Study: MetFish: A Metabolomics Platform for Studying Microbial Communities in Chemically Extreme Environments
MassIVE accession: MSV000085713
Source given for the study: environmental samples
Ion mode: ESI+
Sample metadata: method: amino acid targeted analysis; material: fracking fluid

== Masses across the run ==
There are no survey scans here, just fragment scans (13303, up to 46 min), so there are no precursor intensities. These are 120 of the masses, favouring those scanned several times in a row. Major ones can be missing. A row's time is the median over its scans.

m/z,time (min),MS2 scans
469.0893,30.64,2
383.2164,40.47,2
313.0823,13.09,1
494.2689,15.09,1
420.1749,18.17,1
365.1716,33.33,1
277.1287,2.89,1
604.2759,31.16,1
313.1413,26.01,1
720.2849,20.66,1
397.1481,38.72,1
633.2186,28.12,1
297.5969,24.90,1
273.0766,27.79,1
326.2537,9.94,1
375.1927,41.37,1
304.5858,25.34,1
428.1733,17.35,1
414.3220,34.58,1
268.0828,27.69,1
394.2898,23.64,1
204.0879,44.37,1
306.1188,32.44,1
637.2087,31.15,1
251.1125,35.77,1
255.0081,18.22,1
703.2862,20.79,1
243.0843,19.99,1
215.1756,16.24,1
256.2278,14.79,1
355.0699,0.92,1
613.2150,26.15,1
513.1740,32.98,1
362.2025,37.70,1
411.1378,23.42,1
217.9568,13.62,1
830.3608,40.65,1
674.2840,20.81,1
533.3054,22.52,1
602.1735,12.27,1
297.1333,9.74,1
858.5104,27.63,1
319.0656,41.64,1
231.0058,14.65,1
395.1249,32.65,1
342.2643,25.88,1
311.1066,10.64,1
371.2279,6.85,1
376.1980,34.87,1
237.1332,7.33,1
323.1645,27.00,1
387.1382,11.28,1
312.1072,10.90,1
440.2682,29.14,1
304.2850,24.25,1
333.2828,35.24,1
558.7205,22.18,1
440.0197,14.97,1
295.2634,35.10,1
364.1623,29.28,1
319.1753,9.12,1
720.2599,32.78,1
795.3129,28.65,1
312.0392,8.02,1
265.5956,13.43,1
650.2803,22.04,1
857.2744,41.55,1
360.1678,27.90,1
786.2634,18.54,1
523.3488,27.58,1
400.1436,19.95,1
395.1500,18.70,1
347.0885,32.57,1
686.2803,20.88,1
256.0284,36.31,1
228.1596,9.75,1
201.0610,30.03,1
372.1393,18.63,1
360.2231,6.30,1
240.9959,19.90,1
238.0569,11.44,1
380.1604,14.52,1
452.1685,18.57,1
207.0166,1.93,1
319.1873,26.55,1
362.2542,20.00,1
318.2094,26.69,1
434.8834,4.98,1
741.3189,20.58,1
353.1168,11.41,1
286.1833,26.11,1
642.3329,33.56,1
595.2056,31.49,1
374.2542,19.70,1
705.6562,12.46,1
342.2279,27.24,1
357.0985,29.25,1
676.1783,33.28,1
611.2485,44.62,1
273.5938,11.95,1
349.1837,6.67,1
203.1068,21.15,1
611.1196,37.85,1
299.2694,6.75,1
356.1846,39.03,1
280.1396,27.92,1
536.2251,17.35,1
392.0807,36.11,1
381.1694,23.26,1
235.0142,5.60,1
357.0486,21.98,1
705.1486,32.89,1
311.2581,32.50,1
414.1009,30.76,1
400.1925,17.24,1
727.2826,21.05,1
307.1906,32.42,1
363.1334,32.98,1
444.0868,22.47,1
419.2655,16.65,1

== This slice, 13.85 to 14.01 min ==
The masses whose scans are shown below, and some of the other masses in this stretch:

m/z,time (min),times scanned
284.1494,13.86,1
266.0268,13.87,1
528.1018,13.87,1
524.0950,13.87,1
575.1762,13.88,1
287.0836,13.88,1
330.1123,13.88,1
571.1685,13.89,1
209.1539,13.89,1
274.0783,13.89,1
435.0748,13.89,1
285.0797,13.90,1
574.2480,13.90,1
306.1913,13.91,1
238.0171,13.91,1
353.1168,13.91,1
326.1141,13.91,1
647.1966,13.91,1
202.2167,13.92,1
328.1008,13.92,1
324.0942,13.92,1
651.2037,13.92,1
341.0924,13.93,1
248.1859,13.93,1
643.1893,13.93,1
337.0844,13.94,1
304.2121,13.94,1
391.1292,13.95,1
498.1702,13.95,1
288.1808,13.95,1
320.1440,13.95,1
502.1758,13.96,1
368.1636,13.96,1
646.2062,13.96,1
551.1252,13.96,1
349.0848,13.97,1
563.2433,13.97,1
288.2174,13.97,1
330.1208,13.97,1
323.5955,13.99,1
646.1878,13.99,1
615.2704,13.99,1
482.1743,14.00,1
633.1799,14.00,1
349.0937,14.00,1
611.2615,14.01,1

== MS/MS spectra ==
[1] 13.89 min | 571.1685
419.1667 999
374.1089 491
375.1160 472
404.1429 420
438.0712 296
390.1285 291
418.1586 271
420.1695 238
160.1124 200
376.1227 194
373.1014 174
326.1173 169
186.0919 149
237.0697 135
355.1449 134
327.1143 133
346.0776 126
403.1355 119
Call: By mass alone: 160.1124 C11H14N+.

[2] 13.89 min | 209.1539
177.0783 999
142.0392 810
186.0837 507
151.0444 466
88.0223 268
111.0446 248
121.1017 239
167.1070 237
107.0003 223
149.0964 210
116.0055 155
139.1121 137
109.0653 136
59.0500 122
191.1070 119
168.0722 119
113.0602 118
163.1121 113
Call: Ion formula probably C13H21O2+. Much of the strong signal is not assigned to this ion.

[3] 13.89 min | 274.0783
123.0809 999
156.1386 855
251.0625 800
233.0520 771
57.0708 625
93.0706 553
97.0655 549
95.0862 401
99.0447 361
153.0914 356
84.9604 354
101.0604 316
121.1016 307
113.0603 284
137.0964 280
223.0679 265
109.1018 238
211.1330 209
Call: By mass alone: 123.0809 C8H11O+, 57.0708 C4H9+.

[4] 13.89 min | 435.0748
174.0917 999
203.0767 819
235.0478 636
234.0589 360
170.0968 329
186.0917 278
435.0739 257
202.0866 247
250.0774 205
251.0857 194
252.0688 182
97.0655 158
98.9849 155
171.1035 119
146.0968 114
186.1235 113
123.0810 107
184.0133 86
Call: By mass alone: 146.0968 C10H12N+, 123.0810 C8H11O+, 97.0655 C6H9O+.

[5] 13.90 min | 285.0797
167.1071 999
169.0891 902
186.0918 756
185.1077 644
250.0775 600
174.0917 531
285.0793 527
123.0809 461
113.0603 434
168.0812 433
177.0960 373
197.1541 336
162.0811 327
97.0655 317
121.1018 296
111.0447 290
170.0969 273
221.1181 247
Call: By mass alone: 123.0809 C8H11O+, 121.1018 C9H13+, 113.0603 C6H9O2+, 111.0447 C6H7O2+, 97.0655 C6H9O+.

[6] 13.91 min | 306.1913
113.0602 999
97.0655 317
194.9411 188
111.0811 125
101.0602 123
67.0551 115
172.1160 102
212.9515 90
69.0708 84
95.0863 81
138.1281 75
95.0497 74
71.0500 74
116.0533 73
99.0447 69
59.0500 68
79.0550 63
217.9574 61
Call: Likely formula C14H24O6 ([M+NH4]+, ion C14H28NO6+).
Peak assignments: 59.0500 = C3H7O+ | 67.0551 = C5H7+ | 69.0708 = C5H9+ | 71.0500 = C4H7O+ | 79.0550 = C6H7+ | 95.0497 = C6H7O+ | 95.0863 = C7H11+ | 97.0655 = C6H9O+ | 99.0447 = C5H7O2+ | 101.0602 = C5H9O2+ | 111.0811 = C7H11O+ | 113.0602 = C6H9O2+

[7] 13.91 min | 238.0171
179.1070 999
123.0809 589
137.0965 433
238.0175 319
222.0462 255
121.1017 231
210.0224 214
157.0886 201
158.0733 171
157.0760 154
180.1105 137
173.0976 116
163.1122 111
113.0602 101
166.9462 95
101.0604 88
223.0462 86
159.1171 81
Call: Mass differences fit CO to 210.0224.

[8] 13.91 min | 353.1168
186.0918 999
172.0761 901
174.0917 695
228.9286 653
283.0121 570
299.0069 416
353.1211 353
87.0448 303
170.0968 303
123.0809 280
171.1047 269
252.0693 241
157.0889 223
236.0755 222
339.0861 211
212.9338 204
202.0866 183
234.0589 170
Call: Ion formula probably C16H21N2O5S+.
Peak assignments: 87.0448 = C4H7O2+ | 123.0809 = C8H11O+ | 157.0889 = C11H11N+• | 172.0761 = C11H10NO+ | 186.0918 = C12H12NO+ | 202.0866 = C12H12NO2+ | 234.0589 = C12H12NO2S+ | 236.0755 = C12H14NO2S+ | 252.0693 = C12H14NO3S+ | 353.1211 = C16H21N2O5S+ precursor
Possible structures for C16H20N2O5S [M+H]+ (probability): CC(O)C(NS(=O)(=O)c1cccc2c(N(C)C)cccc12)C(=O)O, p=0.38 | none of these, p=0.62

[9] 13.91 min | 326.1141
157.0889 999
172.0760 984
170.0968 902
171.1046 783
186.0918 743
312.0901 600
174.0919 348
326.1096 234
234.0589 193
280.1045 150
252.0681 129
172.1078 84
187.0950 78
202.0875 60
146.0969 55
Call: Formula candidates: C17H16N3O4+ 0.83. The first would be C17H15N3O4 as [M+H]+. Under C17H16N3O4+: fragments: 202.0875 C12H12NO2+, 186.0918 C12H12NO+, 172.0760 C11H10NO+, 146.0969 C10H12N+.

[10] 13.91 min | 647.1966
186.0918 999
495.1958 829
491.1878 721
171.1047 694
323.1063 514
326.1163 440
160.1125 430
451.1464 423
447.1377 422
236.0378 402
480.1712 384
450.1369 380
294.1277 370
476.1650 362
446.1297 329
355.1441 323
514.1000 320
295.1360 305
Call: By mass alone: 160.1125 C11H14N+.

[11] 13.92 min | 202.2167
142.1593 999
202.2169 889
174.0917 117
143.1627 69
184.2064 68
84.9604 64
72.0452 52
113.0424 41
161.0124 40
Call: Likely formula C12H27NO ([M+H]+, ion C12H28NO+).
Peak assignments: 142.1593 = C9H20N+ loss of C3H8O | 184.2064 = C12H26N+ loss of H2O | 202.2169 = C12H28NO+ precursor

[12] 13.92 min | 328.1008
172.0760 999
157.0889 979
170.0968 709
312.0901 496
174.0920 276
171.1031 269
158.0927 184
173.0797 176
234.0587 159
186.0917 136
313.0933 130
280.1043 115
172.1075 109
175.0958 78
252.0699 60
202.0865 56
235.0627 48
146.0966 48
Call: Formula candidates: C18H18NO3S+ 0.60; C12H19NNaO8+ 0.38. The first would be C18H17NO3S as [M+H]+. Under C18H18NO3S+: fragment formulas: 252.0699 C12H14NO3S+, 234.0587 C12H12NO2S+, 202.0865 C12H12NO2+, 186.0917 C12H12NO+, 172.0760 C11H10NO+, 146.0966 C10H12N+.

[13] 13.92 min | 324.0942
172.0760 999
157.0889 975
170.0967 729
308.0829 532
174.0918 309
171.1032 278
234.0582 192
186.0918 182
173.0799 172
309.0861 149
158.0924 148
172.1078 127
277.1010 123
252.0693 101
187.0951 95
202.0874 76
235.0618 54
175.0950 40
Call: Unknown.

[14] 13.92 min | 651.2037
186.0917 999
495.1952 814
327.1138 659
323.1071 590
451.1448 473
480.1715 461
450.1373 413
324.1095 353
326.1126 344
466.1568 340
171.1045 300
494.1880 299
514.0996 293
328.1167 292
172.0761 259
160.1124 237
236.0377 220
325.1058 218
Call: Formula candidates: C29H35N2O15+ 0.23. By mass alone: 160.1124 C11H14N+.

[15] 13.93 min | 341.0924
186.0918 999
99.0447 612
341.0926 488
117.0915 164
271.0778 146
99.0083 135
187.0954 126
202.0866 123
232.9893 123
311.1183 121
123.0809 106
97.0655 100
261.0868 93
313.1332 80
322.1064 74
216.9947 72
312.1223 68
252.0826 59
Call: By mass alone: 123.0809 C8H11O+, 117.0915 C6H13O2+, 99.0447 C5H7O2+, 99.0083 C4H3O3+, 97.0655 C6H9O+.

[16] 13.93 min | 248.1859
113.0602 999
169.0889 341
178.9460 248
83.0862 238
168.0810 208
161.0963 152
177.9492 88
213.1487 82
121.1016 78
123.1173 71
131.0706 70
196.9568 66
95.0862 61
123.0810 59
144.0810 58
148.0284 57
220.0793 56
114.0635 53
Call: Ion formula probably C12H26NO4+.
Peak assignments: 83.0862 = C6H11+ | 95.0862 = C7H11+ | 113.0602 = C6H9O2+ | 121.1016 = C9H13+ | 123.0810 = C8H11O+ | 123.1173 = C9H15+ | 131.0706 = C6H11O3+ | 213.1487 = C12H21O3+ loss of H2O + NH3

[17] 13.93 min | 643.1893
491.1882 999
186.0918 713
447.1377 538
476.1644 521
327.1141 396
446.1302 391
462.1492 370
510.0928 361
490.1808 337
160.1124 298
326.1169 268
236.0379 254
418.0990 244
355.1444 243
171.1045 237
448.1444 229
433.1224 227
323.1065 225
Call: By mass alone: 160.1124 C11H14N+.

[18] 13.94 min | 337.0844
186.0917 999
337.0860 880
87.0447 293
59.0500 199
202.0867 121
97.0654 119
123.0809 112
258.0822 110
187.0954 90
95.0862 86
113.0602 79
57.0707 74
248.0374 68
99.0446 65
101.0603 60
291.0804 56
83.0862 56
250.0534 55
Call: By mass alone: 123.0809 C8H11O+, 113.0602 C6H9O2+, 101.0603 C5H9O2+, 99.0446 C5H7O2+, 97.0654 C6H9O+, 95.0862 C7H11+, 87.0447 C4H7O2+, 83.0862 C6H11+, 59.0500 C3H7O+, 57.0707 C4H9+.

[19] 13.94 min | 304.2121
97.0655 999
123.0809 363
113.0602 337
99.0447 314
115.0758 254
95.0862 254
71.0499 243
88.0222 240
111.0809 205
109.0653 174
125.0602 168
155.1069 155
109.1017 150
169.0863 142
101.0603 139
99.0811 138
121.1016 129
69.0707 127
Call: Likely formula C15H26O5 ([M+NH4]+, ion C15H30NO5+).
Peak assignments: 69.0707 = C5H9+ | 71.0499 = C4H7O+ | 95.0862 = C7H11+ | 97.0655 = C6H9O+ | 99.0447 = C5H7O2+ | 99.0811 = C6H11O+ | 101.0603 = C5H9O2+ | 109.0653 = C7H9O+ | 109.1017 = C8H13+ | 111.0809 = C7H11O+ | 113.0602 = C6H9O2+ | 115.0758 = C6H11O2+ | 121.1016 = C9H13+ | 123.0809 = C8H11O+ | 125.0602 = C7H9O2+ | 155.1069 = C9H15O2+

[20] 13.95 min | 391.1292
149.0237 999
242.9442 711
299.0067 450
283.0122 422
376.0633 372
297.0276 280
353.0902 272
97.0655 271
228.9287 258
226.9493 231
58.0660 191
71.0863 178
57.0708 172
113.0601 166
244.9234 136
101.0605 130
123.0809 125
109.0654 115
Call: By mass alone: 123.0809 C8H11O+, 113.0601 C6H9O2+, 109.0654 C7H9O+, 101.0605 C5H9O2+, 97.0655 C6H9O+, 71.0863 C5H11+, 58.0660 C3H8N+, 57.0708 C4H9+.

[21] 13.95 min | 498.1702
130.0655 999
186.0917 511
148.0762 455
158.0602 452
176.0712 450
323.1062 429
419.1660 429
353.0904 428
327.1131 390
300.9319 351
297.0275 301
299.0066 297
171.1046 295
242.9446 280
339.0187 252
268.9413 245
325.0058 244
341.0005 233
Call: By mass alone: 130.0655 C9H8N+. Possible markers: 130.0655 (indole methylene).

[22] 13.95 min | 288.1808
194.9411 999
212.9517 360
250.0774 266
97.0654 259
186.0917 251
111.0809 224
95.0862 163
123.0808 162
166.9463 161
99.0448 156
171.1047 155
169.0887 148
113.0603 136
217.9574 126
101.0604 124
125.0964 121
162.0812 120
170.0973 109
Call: Ion formula probably C14H26NO5+. This ion alone may not settle the call. Much of the strong signal is not assigned to this ion.

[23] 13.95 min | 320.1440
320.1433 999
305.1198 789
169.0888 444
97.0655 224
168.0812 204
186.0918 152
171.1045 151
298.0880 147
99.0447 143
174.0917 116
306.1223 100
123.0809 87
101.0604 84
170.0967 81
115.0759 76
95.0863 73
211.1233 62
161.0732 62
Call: Formula candidates: C16H22N3O2S+ 0.14. By mass alone: 123.0809 C8H11O+, 115.0759 C6H11O2+, 101.0604 C5H9O2+, 99.0447 C5H7O2+, 97.0655 C6H9O+, 95.0863 C7H11+.

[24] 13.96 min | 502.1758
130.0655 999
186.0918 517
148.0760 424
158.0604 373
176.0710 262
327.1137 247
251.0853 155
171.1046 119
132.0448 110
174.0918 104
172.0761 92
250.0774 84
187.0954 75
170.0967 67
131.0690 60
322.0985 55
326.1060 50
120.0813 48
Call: By mass alone: 130.0655 C9H8N+. Possible markers: 130.0655 (indole methylene).

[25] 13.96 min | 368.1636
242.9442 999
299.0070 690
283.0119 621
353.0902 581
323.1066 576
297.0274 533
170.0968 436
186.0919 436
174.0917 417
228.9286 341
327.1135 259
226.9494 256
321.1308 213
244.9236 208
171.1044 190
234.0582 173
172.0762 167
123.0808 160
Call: Mass differences fit C2H7N to 323.1066. By mass alone: 123.0808 C8H11O+.

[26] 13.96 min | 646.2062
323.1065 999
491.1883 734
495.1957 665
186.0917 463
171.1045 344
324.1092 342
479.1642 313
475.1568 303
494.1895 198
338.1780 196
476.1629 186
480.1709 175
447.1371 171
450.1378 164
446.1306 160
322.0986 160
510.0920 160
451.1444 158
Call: Unassigned.

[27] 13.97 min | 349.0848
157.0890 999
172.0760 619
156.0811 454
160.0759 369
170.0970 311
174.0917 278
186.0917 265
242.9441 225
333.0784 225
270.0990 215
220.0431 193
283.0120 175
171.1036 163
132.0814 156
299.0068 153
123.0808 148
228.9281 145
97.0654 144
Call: Formula candidates: C19H14ClN4O+ 0.10. Mass differences fit C5H7NO3 to 220.0431. By mass alone: 156.0811 C11H10N+, 132.0814 C9H10N+, 123.0808 C8H11O+, 97.0654 C6H9O+.

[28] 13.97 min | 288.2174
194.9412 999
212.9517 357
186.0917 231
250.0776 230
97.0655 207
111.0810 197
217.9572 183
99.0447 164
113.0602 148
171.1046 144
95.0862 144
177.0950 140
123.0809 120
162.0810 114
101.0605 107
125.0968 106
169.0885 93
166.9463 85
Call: Ion formula probably C15H30NO4+. Much of the strong signal is not assigned to this ion.

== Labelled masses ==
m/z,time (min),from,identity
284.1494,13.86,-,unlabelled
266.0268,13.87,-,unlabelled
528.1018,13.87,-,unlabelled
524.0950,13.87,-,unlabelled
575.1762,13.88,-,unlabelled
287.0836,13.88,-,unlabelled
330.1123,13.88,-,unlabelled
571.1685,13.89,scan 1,unlabelled
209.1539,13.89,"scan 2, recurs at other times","tentatively C13H21O2+ (the spectrum may be mixed) (perhaps background, or a peak's tail)"
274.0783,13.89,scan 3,unlabelled
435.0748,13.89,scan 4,unlabelled
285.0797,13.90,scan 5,unlabelled
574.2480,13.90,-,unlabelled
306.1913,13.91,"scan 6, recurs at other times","probably C14H24O6 [M+NH4]+ (perhaps background, or a peak's tail)"
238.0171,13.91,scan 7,unlabelled
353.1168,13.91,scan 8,tentatively C16H21N2O5S+
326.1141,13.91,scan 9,unlabelled
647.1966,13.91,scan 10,unlabelled
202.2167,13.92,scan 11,probably C12H27NO [M+H]+
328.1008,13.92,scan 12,unlabelled
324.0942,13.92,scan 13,unlabelled
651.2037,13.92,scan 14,unlabelled
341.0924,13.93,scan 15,unlabelled
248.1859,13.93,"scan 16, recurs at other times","tentatively C12H26NO4+ (perhaps background, or a peak's tail)"
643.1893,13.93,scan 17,unlabelled
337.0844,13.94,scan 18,unlabelled
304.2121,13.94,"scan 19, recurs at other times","probably C15H26O5 [M+NH4]+ (perhaps background, or a peak's tail)"
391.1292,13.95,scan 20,unlabelled
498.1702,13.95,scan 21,unlabelled
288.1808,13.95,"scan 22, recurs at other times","tentatively C14H26NO5+ (the spectrum may be mixed) (perhaps background, or a peak's tail)"
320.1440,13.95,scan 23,unlabelled
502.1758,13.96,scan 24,unlabelled
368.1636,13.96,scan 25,unlabelled
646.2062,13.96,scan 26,unlabelled
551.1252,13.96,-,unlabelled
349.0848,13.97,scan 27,unlabelled
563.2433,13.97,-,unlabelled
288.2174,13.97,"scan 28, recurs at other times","tentatively C15H30NO4+ (the spectrum may be mixed) (perhaps background, or a peak's tail)"
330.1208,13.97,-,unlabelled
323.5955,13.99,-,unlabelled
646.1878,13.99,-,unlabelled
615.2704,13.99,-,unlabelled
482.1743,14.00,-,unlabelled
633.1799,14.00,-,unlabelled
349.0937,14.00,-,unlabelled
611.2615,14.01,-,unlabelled